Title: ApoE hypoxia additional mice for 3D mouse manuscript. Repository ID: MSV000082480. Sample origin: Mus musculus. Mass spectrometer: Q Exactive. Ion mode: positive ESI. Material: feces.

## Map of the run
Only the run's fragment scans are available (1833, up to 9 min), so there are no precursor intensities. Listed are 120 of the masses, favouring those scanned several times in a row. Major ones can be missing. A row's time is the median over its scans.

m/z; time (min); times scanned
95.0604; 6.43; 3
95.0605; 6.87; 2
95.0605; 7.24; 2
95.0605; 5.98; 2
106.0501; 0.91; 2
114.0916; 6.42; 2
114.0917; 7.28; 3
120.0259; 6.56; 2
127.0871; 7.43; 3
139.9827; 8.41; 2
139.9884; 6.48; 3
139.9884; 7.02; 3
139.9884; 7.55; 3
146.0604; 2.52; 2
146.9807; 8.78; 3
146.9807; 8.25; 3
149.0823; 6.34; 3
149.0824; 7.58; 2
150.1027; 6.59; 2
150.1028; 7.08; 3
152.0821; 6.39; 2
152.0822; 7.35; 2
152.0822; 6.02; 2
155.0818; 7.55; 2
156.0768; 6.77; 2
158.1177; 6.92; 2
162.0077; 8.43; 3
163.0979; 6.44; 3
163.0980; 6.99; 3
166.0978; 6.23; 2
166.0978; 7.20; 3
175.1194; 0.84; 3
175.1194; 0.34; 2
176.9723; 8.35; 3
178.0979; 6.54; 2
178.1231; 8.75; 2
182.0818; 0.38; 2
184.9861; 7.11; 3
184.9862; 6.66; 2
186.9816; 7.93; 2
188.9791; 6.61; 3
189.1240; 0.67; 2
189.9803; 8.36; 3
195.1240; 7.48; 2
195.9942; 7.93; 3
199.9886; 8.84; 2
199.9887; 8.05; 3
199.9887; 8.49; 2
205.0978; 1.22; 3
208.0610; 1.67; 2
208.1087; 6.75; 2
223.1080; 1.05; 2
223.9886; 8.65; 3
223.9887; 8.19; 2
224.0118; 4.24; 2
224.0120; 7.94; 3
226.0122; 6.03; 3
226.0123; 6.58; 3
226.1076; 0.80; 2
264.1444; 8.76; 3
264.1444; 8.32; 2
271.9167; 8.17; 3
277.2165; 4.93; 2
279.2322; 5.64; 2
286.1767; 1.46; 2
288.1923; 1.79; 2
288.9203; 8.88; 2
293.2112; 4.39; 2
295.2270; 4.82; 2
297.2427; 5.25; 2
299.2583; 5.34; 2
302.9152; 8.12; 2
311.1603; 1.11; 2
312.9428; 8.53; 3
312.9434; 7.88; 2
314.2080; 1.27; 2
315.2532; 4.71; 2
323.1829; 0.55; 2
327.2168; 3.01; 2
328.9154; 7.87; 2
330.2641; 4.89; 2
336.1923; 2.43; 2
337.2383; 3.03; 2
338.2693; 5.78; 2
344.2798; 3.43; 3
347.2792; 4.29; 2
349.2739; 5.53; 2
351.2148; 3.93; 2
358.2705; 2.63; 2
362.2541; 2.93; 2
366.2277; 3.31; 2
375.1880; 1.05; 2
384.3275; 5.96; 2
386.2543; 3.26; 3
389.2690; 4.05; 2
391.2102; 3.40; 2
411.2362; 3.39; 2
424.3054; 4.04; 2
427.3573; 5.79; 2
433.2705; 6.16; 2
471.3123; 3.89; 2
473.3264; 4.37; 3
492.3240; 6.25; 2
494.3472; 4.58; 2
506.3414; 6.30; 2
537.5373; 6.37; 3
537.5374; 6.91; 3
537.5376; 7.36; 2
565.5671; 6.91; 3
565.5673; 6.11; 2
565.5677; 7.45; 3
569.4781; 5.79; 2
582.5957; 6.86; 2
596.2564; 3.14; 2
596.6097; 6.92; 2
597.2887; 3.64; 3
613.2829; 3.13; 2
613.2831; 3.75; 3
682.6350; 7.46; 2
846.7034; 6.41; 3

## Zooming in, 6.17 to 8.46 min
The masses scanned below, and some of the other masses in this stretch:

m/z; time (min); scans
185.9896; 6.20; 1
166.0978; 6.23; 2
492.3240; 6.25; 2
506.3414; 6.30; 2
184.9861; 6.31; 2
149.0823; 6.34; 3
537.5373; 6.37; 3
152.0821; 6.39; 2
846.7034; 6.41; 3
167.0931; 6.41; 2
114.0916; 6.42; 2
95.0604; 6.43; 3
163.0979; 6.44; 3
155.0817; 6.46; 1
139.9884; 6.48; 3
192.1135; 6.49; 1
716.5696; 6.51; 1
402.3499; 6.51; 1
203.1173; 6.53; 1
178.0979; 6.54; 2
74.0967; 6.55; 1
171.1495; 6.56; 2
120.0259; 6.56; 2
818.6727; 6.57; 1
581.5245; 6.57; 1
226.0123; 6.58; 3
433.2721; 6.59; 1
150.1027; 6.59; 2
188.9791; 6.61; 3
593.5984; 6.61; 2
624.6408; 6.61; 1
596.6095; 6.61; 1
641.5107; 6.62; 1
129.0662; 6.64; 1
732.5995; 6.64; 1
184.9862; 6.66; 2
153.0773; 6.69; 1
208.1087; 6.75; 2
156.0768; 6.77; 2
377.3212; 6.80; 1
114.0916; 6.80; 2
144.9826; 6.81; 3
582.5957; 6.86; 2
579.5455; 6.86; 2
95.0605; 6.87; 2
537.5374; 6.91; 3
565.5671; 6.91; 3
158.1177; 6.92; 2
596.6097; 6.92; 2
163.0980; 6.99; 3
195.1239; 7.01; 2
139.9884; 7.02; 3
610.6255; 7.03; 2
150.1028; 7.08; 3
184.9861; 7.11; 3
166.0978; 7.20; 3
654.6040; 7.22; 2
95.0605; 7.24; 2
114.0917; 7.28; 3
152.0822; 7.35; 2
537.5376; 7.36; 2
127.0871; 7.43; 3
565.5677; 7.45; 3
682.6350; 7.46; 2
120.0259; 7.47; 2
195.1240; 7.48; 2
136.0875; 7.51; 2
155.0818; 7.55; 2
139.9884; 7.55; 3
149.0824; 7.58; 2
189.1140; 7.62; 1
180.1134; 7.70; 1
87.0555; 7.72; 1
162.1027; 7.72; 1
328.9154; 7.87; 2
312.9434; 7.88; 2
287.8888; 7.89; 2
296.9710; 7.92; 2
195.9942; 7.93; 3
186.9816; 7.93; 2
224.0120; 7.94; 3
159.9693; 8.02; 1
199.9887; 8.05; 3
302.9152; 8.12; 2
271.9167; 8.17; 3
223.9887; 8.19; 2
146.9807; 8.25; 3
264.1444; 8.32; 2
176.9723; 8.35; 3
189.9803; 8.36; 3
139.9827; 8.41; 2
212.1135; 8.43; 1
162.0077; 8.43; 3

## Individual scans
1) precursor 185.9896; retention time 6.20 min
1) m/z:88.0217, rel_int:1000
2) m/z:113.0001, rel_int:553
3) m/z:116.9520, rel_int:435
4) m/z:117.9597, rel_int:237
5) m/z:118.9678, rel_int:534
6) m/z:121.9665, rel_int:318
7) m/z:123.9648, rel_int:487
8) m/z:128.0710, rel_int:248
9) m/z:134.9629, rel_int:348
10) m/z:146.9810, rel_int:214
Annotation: No formula scored well. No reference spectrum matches.

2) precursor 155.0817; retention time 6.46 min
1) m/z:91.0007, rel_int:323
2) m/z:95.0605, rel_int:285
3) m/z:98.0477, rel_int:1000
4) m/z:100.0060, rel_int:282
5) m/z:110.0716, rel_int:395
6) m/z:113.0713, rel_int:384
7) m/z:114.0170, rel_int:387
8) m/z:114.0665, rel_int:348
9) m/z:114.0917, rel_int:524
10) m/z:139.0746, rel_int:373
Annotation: C7H11N2O2+; most likely C7H10N2O2 as [M+H]+. No structure assigned.

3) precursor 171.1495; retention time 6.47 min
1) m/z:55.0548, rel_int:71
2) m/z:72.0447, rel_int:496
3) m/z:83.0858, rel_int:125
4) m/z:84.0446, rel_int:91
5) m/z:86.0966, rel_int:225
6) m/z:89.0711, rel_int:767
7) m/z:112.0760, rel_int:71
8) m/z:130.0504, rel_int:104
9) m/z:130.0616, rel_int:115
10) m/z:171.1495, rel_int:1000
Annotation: C9H19N2O+; most likely C9H18N2O as [M+H]+. No structure assigned. Estimated probability 0.90.
Candidates for C9H18N2O [M+H]+, with the chance of each: 3-Cyclohexyl-1,1-dimethylurea, CN(C)C(=O)NC1CCCCC1, p=0.45; other, p=0.55
Peak assignments: m/z 171.1495 C9H19N2O+ precursor; m/z 112.0760 C6H10NO+; m/z 89.0711 C3H9N2O+; m/z 86.0966 C5H12N+; m/z 84.0446 C4H6NO+; m/z 83.0858 C6H11+; m/z 72.0447 C3H6NO+; m/z 55.0548 C4H7+

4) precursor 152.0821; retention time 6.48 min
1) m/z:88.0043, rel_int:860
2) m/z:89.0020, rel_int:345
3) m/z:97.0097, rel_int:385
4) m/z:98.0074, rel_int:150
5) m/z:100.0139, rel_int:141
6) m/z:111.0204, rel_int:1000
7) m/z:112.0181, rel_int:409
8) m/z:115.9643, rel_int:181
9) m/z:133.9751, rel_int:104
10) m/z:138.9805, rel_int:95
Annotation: Tentative composition C7H10N3O+. A better scan would help confirm this. Much of the strong signal is not assigned to this ion.

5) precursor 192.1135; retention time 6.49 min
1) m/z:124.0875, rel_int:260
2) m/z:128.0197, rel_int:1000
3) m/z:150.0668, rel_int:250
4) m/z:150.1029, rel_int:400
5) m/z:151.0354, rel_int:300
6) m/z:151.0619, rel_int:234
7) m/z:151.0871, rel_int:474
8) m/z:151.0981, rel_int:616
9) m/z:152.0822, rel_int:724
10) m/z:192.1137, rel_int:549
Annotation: Tentative composition C10H14N3O+. The call may need more than this one scan. Estimated probability 0.75.
Peak assignments: m/z 192.1137 C10H14N3O+ precursor; m/z 152.0822 C7H10N3O+; m/z 151.0871 C8H11N2O+; m/z 150.1029 C8H12N3+; m/z 150.0668 C7H8N3O+; m/z 124.0875 C6H10N3+

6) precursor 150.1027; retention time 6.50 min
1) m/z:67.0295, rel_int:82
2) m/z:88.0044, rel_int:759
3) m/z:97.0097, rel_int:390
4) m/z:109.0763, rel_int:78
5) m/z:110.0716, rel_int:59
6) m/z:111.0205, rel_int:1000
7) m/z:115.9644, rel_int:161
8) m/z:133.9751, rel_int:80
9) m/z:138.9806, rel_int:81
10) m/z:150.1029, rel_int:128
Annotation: Tentative composition C8H12N3+. The call may need more than this one scan. Much of the strong signal is not assigned to this ion.

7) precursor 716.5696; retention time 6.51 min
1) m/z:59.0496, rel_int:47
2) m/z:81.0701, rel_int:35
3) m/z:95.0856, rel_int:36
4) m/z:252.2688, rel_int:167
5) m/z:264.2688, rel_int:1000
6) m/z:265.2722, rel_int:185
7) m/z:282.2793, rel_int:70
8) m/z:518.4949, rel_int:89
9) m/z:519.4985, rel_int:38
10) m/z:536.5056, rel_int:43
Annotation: Likely the lipid HexCer 34:1;O3 (C40H77NO9, [M+H]+). Estimated probability 0.73.
Peak assignments: m/z 536.5056 C34H66NO3+; m/z 518.4949 C34H64NO2+; m/z 282.2793 C18H36NO+; m/z 264.2688 C18H34N+; m/z 252.2688 C17H34N+; m/z 59.0496 C3H7O+

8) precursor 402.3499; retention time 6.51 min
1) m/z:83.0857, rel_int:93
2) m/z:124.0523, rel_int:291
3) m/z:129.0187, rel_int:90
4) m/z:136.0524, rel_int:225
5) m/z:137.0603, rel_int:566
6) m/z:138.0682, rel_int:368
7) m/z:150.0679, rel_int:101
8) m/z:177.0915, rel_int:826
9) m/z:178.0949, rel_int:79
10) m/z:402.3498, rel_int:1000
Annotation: Fragments with one fitting formula: 137.0603 C8H9O2+, 129.0187 C5H5O4+, 83.0857 C6H11+. Candidate ion formulas, none certain: C23H49NO2P+, score 0.10. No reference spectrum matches.

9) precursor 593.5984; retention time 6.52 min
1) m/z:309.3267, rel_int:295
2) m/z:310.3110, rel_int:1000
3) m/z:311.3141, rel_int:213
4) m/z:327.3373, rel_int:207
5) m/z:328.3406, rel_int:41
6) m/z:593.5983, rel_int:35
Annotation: Likely CCCCCCCCCCCCCCCCCC(=O)NCCNC(=O)CCCCCCCCCCCCCCCCC or a close isomer (C38H76N2O2, [M+H]+). Estimated probability 0.75. Likely class: Fatty Acyls.
Peak assignments: m/z 593.5983 C38H77N2O2+ precursor; m/z 327.3373 C20H43N2O+; m/z 310.3110 C20H40NO+; m/z 309.3267 C20H41N2+

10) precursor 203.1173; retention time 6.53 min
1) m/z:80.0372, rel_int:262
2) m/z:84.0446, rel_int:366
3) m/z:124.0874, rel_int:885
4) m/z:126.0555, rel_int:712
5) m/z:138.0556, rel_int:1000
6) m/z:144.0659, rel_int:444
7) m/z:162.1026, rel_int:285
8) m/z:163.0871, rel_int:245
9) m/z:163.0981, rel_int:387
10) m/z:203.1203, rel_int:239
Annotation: Fragments with one fitting formula: 163.0981 C8H11N4+, 162.1026 C9H12N3+, 144.0659 C6H10NO3+, 84.0446 C4H6NO+. No formula scored well. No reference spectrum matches.

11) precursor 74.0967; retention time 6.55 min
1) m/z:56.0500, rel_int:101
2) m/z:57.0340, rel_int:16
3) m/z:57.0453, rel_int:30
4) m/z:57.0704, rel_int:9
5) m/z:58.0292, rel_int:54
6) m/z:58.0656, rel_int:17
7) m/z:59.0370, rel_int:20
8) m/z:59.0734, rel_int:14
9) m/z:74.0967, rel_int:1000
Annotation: C4H12N+; most likely C4H11N as [M+H]+. No structure assigned.

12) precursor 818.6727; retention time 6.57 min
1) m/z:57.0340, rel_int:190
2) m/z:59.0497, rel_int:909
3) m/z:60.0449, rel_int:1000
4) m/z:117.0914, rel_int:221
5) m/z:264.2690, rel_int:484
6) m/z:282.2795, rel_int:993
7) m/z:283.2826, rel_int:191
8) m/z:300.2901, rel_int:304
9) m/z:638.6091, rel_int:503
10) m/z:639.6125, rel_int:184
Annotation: C46H92NO10+; most likely C46H91NO10 as [M+H]+. No structure assigned. Estimated probability 0.98.
Peak assignments: m/z 638.6091 C40H80NO4+; m/z 300.2901 C18H38NO2+; m/z 282.2795 C18H36NO+; m/z 264.2690 C18H34N+; m/z 117.0914 C6H13O2+; m/z 60.0449 C2H6NO+; m/z 59.0497 C3H7O+; m/z 57.0340 C3H5O+

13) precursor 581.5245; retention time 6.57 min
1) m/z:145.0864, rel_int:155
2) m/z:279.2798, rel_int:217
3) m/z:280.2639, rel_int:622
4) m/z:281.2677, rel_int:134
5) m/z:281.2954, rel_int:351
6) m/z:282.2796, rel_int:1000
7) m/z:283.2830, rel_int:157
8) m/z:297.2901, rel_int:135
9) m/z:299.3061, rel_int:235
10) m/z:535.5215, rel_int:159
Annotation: Tentative composition C35H69N2O4+. A better scan would help confirm this. Estimated probability 0.70.
Peak assignments: m/z 535.5215 C34H67N2O2+; m/z 299.3061 C18H39N2O+; m/z 297.2901 C18H37N2O+; m/z 282.2796 C18H36NO+; m/z 281.2954 C18H37N2+; m/z 280.2639 C18H34NO+; m/z 279.2798 C18H35N2+; m/z 145.0864 C7H13O3+

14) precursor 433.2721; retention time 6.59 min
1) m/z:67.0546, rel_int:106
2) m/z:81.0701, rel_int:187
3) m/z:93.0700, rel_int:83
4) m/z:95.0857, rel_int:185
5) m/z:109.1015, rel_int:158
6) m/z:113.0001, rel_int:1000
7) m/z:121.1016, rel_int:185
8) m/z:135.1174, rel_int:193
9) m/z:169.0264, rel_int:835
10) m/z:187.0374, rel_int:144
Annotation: C22H42O6P+; most likely C22H41O6P as [M+H]+. No structure assigned. Estimated probability 0.85.
Candidates, with the chance of each: CCCCCCCCC=CCCCCCCCC(=O)OCC1COP(=O)(OC)O1 as [M+H]+, p=0.26; CCCCCC=CCC=CCCCCCCC=COCC(O)COP(=O)(O)OC as [M+H]+ (in silico), p=0.09; CCCCCCCCC=CCCCCCCCC(=O)OCC(O)COP(=O)(O)OC as [M+H-H2O]+, p=0.03; other, p=0.62
Peak assignments: m/z 187.0374 C4H12O6P+; m/z 169.0264 C4H10O5P+; m/z 135.1174 C10H15+; m/z 121.1016 C9H13+; m/z 113.0001 CH6O4P+; m/z 109.1015 C8H13+; m/z 95.0857 C7H11+; m/z 93.0700 C7H9+; m/z 81.0701 C6H9+; m/z 67.0546 C5H7+

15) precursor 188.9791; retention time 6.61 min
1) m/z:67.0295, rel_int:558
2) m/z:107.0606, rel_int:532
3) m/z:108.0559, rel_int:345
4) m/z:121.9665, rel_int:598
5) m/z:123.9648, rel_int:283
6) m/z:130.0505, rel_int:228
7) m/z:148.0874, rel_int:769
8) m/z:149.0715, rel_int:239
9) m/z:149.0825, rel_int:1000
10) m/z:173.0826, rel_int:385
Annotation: No formula scored well. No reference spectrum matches.

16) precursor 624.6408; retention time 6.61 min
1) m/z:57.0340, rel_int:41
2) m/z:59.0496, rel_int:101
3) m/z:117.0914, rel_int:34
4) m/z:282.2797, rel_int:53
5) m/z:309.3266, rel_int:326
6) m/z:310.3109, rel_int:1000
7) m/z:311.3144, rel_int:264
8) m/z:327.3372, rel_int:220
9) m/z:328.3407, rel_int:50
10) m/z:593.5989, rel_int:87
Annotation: Fragments with one fitting formula: 59.0496 C3H7O+. Candidate ion formulas, none certain: C39H82N3O2+, score 0.30. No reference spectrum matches.

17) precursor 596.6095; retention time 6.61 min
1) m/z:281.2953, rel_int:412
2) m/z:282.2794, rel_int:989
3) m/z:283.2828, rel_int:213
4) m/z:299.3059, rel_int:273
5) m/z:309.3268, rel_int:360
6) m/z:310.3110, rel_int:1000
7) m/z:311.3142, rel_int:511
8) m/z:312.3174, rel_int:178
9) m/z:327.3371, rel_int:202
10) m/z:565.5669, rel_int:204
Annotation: Tentative composition C37H78N3O2+. Estimated probability 0.53.
Candidates for C37H74N2O2 [M+NH4]+, with the chance of each: N-[2-(heptadecanoylamino)ethyl]octadecanamide, CCCCCCCCCCCCCCCCCC(=O)NCCNC(=O)CCCCCCCCCCCCCCCC, p=0.50; other, p=0.50
Peak assignments: m/z 565.5669 C36H73N2O2+; m/z 327.3371 C20H43N2O+; m/z 310.3110 C20H40NO+; m/z 309.3268 C20H41N2+; m/z 299.3059 C18H39N2O+; m/z 282.2794 C18H36NO+; m/z 281.2953 C18H37N2+

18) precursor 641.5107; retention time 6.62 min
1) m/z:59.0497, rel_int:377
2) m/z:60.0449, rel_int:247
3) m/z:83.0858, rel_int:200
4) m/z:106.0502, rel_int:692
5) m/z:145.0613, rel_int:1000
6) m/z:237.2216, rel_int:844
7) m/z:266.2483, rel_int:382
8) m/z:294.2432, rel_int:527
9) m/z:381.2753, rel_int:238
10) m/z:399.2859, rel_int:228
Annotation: C36H69N2O7+; most likely C36H68N2O7 as [M+H]+. No structure assigned. Estimated probability 0.98. Likely class: Carboxylic acids and derivatives.
Candidates for C36H68N2O7 [M+H]+, with the chance of each: CC(C)CCCCCCCCCCCC(=O)OC(CCCCCCCCCCC(C)C)CC(=O)NCC(=O)NC(CO)C(=O)O, p=0.10; Topostin D (D640), CCCCCCCCCCCCCC(CC(=O)NCC(=O)NC(CO)C(=O)O)OC(=O)CCCCCCCCCCCC(C)C, p=0.08; other, p=0.82
Peak assignments: m/z 399.2859 C21H39N2O5+; m/z 381.2753 C21H37N2O4+; m/z 294.2432 C18H32NO2+; m/z 266.2483 C17H32NO+; m/z 237.2216 C16H29O+; m/z 145.0613 C5H9N2O3+; m/z 106.0502 C3H8NO3+; m/z 83.0858 C6H11+; m/z 60.0449 C2H6NO+; m/z 59.0497 C3H7O+

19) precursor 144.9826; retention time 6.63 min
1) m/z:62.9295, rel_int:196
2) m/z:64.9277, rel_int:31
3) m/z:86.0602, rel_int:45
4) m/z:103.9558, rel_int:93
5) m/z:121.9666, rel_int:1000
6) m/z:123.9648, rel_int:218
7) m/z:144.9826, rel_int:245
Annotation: Reads as inorganic or metal-containing ion. Estimated probability 0.80.

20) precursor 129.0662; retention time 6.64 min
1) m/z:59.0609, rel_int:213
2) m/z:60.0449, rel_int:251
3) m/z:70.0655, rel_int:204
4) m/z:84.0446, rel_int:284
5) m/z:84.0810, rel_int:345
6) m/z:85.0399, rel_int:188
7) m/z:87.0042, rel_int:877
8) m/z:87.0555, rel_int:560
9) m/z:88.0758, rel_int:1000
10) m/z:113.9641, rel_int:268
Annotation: Tentative composition C5H9N2O2+. Much of the strong signal is not assigned to this ion.

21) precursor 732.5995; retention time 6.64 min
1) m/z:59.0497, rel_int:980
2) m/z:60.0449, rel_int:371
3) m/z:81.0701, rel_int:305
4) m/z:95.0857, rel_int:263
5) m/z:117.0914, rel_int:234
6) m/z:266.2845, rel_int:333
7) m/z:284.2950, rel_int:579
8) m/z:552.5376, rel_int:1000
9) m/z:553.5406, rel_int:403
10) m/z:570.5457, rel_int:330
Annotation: [M+H]+ of HexCer 35:0;O3, C41H81NO9. Estimated probability 0.94.
Peak assignments: m/z 570.5457 C35H72NO4+; m/z 552.5376 C35H70NO3+; m/z 284.2950 C18H38NO+; m/z 266.2845 C18H36N+; m/z 117.0914 C6H13O2+; m/z 95.0857 C7H11+; m/z 81.0701 C6H9+; m/z 60.0449 C2H6NO+; m/z 59.0497 C3H7O+

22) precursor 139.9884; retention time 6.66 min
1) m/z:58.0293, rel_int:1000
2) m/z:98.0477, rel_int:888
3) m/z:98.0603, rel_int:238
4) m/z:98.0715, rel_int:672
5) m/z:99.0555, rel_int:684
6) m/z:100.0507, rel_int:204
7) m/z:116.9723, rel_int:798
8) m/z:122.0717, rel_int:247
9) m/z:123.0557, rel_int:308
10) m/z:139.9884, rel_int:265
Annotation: No formula scored well. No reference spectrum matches.

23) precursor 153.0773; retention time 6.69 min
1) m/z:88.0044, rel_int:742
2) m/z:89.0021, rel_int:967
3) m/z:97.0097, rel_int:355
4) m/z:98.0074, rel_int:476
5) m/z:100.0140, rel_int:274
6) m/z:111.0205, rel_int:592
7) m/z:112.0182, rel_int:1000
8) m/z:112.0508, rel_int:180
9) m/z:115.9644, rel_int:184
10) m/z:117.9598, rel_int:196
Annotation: Tentative composition C6H9N4O+. The call may need more than this one scan. Much of the strong signal is not assigned to this ion.

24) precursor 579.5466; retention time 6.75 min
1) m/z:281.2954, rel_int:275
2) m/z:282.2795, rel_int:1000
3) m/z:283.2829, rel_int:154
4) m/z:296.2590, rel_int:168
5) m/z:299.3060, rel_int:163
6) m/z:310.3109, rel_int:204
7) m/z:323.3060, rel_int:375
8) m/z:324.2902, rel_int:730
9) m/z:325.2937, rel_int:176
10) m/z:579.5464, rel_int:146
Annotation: C36H71N2O3+; most likely C36H70N2O3 as [M+H]+. No structure assigned. Estimated probability 0.84.
Candidates for C36H70N2O3 [M+H]+, with the chance of each: CCCCCCCCCCCCCCCC(=O)NCCN(C(C)=O)C(=O)CCCCCCCCCCCCCCC (in silico), p=0.13; CCCCCCCCCCCCCCCC(=O)N(CCNC(C)=O)C(=O)CCCCCCCCCCCCCCC (in silico), p=0.03; other, p=0.84
Peak assignments: m/z 579.5464 C36H71N2O3+ precursor; m/z 324.2902 C20H38NO2+; m/z 323.3060 C20H39N2O+; m/z 310.3109 C20H40NO+; m/z 299.3060 C18H39N2O+; m/z 296.2590 C18H34NO2+; m/z 282.2795 C18H36NO+; m/z 281.2954 C18H37N2+

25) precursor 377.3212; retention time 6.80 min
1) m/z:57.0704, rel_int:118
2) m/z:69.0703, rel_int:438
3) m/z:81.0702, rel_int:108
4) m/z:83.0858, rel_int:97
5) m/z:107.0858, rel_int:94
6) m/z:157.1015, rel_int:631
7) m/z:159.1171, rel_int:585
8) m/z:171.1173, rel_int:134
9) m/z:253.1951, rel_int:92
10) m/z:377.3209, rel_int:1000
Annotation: Composition C28H41+; not identified further. Estimated probability 0.99.
Candidates for C28H44O2 [M+H-2H2O]+, with the chance of each: CC1=C(C=CC2=CCCC3(C)C2CCC3C(C)C=CC(C)C(C)C)CC(O)CC1O, p=0.06; CC(C)C(C)C=CC(C)C1CCC2C3=C(CCC21C)C1(C)CCC(O)CC1(O)C=C3 (in silico), p=0.05; other, p=0.89
Peak assignments: m/z 377.3209 C28H41+ precursor; m/z 253.1951 C19H25+; m/z 171.1173 C13H15+; m/z 159.1171 C12H15+; m/z 157.1015 C12H13+; m/z 107.0858 C8H11+; m/z 83.0858 C6H11+; m/z 81.0702 C6H9+; m/z 69.0703 C5H9+; m/z 57.0704 C4H9+

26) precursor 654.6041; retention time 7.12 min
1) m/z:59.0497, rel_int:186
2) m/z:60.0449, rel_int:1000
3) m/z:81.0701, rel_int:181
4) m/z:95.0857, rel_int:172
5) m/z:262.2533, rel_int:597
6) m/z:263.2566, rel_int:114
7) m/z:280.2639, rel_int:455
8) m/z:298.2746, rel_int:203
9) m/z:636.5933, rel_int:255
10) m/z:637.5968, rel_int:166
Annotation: Composition C40H80NO5+; not identified further. Estimated probability 1.00. Likely class: Sphingolipids.
Peak assignments: m/z 636.5933 C40H78NO4+; m/z 298.2746 C18H36NO2+; m/z 280.2639 C18H34NO+; m/z 262.2533 C18H32N+; m/z 95.0857 C7H11+; m/z 81.0701 C6H9+; m/z 60.0449 C2H6NO+; m/z 59.0497 C3H7O+

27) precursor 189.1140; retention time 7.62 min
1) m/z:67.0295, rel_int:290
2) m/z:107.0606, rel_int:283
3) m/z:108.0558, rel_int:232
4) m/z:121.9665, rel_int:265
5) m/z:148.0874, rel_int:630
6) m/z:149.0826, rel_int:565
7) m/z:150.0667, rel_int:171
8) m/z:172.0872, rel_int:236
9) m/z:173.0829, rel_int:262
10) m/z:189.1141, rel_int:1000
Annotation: Composition C10H13N4+; not identified further. Estimated probability 0.94.
Peak assignments: m/z 189.1141 C10H13N4+ precursor; m/z 173.0829 C9H9N4+; m/z 172.0872 C10H10N3+; m/z 149.0826 C7H9N4+; m/z 148.0874 C8H10N3+; m/z 108.0558 C5H6N3+; m/z 107.0606 C6H7N2+; m/z 67.0295 C3H3N2+

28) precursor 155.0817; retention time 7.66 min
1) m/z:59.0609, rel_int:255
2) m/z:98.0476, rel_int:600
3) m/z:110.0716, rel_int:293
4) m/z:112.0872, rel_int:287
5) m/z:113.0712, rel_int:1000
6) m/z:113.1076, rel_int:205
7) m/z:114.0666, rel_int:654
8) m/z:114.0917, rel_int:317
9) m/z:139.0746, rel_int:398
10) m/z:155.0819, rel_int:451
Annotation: Composition C7H11N2O2+; not identified further. Estimated probability 0.92.
Peak assignments: m/z 155.0819 C7H11N2O2+ precursor; m/z 113.0712 C5H9N2O+; m/z 59.0609 C2H7N2+

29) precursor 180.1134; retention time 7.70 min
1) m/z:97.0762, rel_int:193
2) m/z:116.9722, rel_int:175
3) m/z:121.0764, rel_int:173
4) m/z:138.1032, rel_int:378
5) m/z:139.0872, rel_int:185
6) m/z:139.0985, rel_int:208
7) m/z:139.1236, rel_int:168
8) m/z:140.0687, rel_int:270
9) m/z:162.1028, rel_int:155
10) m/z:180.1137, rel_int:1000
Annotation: Composition C9H14N3O+; not identified further. Estimated probability 0.99.
Peak assignments: m/z 180.1137 C9H14N3O+ precursor; m/z 162.1028 C9H12N3+; m/z 139.0872 C7H11N2O+; m/z 138.1032 C7H12N3+; m/z 121.0764 C7H9N2+; m/z 97.0762 C5H9N2+

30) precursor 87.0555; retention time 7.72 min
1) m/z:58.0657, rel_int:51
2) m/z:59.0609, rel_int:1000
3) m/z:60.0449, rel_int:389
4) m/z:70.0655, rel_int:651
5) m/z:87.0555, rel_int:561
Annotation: C3H7N2O+; most likely C3H6N2O as [M+H]+. No structure assigned. Estimated probability 0.95. Likely class: Carboxylic acids and derivatives.
Candidates for C3H6N2O [M+H]+, with the chance of each: N-methanimidoyl-N-methylformamide, CN(C=N)C=O, p=0.28; 3-aminoazetidin-2-one, NC1CNC1=O, p=0.07; N-(methyliminomethyl)formamide, CN=CNC=O, p=0.05; other, p=0.60
Peak assignments: m/z 87.0555 C3H7N2O+ precursor; m/z 60.0449 C2H6NO+; m/z 59.0609 C2H7N2+

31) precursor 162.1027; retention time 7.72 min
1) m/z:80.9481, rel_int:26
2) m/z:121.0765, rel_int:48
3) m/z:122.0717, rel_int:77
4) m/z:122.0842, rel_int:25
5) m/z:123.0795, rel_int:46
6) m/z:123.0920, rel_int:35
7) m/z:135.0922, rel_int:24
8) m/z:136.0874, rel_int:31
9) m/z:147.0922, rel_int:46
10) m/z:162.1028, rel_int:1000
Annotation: Tentative composition C9H12N3+. Estimated probability 0.82.
Peak assignments: m/z 162.1028 C9H12N3+ precursor; m/z 136.0874 C7H10N3+; m/z 135.0922 C8H11N2+; m/z 123.0920 C7H11N2+; m/z 123.0795 C6H9N3+•; m/z 122.0842 C7H10N2+•; m/z 122.0717 C6H8N3+; m/z 121.0765 C7H9N2+

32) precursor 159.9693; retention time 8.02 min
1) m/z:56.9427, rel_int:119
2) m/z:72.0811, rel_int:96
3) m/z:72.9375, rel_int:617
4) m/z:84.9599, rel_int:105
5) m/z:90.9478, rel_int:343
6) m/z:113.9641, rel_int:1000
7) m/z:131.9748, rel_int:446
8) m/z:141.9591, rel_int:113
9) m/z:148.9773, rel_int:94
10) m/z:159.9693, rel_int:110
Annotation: Reads as inorganic or metal-containing ion. Estimated probability 0.80.

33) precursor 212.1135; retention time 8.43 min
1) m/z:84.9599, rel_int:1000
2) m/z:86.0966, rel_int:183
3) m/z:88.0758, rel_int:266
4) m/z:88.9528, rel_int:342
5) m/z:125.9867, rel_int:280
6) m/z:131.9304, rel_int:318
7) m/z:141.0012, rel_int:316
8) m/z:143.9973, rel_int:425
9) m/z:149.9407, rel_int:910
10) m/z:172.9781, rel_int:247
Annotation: Fragments with one fitting formula: 88.0758 C4H10NO+. No formula scored well. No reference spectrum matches.

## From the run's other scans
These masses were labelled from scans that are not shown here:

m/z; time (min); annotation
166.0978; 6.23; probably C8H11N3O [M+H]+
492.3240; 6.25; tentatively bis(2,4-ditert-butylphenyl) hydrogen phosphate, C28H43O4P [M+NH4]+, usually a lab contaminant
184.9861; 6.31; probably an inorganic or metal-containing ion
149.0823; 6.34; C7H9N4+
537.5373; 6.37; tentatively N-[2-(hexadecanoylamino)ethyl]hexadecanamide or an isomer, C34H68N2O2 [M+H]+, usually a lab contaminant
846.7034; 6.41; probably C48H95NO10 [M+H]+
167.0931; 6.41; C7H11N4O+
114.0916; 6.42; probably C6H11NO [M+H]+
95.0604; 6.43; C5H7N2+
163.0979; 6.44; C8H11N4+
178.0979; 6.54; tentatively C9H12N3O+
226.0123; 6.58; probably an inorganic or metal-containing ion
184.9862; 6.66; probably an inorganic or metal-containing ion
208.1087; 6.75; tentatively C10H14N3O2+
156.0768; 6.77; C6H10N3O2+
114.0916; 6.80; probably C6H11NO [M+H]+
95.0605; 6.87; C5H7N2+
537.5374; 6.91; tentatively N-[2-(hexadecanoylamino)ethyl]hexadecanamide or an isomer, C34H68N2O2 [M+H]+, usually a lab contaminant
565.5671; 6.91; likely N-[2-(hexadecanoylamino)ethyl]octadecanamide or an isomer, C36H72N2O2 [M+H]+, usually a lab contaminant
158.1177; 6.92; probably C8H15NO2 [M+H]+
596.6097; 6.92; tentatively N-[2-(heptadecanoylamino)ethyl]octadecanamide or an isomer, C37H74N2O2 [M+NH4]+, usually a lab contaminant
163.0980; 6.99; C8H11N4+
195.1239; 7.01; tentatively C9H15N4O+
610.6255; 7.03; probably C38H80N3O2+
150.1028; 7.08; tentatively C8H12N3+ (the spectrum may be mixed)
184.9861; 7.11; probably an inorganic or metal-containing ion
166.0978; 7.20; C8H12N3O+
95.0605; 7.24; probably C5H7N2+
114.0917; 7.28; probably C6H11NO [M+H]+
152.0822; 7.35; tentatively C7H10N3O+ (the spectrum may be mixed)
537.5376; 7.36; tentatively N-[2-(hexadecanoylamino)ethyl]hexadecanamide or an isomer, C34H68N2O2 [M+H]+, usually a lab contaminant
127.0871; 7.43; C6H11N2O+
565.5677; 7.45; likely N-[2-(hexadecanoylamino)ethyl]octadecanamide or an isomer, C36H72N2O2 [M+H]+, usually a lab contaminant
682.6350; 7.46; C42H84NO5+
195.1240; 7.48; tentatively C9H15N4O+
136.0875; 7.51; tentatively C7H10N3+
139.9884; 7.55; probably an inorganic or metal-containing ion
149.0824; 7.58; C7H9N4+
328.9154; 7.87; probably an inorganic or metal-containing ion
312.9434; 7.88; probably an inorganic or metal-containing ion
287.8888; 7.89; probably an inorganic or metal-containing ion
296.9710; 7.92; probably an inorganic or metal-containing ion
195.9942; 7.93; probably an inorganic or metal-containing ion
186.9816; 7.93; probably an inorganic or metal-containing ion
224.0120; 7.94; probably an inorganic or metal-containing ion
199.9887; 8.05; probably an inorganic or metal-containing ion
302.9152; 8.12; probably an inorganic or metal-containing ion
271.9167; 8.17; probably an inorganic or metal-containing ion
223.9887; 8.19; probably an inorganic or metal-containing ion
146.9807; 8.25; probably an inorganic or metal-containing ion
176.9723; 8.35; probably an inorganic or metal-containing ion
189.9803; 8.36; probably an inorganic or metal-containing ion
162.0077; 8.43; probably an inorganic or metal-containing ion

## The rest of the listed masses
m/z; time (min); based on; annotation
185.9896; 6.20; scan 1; unlabelled
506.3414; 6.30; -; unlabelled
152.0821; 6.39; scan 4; tentatively C7H10N3O+ (the spectrum may be mixed)
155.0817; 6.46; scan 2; probably C7H10N2O2 [M+H]+
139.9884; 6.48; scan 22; unlabelled
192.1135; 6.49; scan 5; tentatively C10H14N3O+
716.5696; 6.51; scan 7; likely HexCer 34:1;O3, C40H77NO9 [M+H]+
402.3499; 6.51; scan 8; unlabelled
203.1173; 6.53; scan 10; unlabelled
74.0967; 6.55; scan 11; probably C4H11N [M+H]+
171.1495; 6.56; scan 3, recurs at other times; probably C9H18N2O [M+H]+ (perhaps background, or a peak's tail)
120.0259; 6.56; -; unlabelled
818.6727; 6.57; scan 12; probably C46H91NO10 [M+H]+
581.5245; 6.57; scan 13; tentatively C35H69N2O4+
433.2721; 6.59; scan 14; probably C22H41O6P [M+H]+
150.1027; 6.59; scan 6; tentatively C8H12N3+ (the spectrum may be mixed)
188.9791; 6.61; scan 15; unlabelled
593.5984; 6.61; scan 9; likely CCCCCCCCCCCCCCCCCC(=O)NCCNC(=O)CCCCCCCCCCCCCCCCC or an isomer, C38H76N2O2 [M+H]+, usually a lab contaminant
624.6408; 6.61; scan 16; unlabelled
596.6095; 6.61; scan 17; tentatively C37H78N3O2+
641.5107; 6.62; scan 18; probably C36H68N2O7 [M+H]+
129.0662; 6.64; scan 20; tentatively C5H9N2O2+ (the spectrum may be mixed)
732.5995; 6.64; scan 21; HexCer 35:0;O3, C41H81NO9 [M+H]+
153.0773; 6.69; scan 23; tentatively C6H9N4O+ (the spectrum may be mixed)
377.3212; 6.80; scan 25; C28H41+
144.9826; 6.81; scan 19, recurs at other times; probably an inorganic or metal-containing ion (perhaps background, or a peak's tail)
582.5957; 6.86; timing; probably [M+NH4]+ of the molecule that gives 565.5671 (likely N-[2-(hexadecanoylamino)ethyl]octadecanamide or an isomer), usually a lab contaminant
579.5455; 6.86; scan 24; probably C36H70N2O3 [M+H]+
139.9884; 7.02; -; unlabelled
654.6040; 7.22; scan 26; C40H80NO5+
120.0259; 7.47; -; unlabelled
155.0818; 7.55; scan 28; C7H11N2O2+
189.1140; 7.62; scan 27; C10H13N4+
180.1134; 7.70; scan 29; C9H14N3O+
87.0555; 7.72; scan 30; probably C3H6N2O [M+H]+
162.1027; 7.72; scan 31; tentatively C9H12N3+
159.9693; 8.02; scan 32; probably an inorganic or metal-containing ion
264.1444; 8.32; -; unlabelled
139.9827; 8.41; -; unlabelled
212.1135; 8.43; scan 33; unlabelled

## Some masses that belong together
- At 6.91 min, 2 masses probably come from one molecule, likely N-[2-(hexadecanoylamino)ethyl]octadecanamide or an isomer (C36H72N2O2), usually a lab contaminant: 565.5671 [M+H]+ and 582.5957 [M+NH4]+.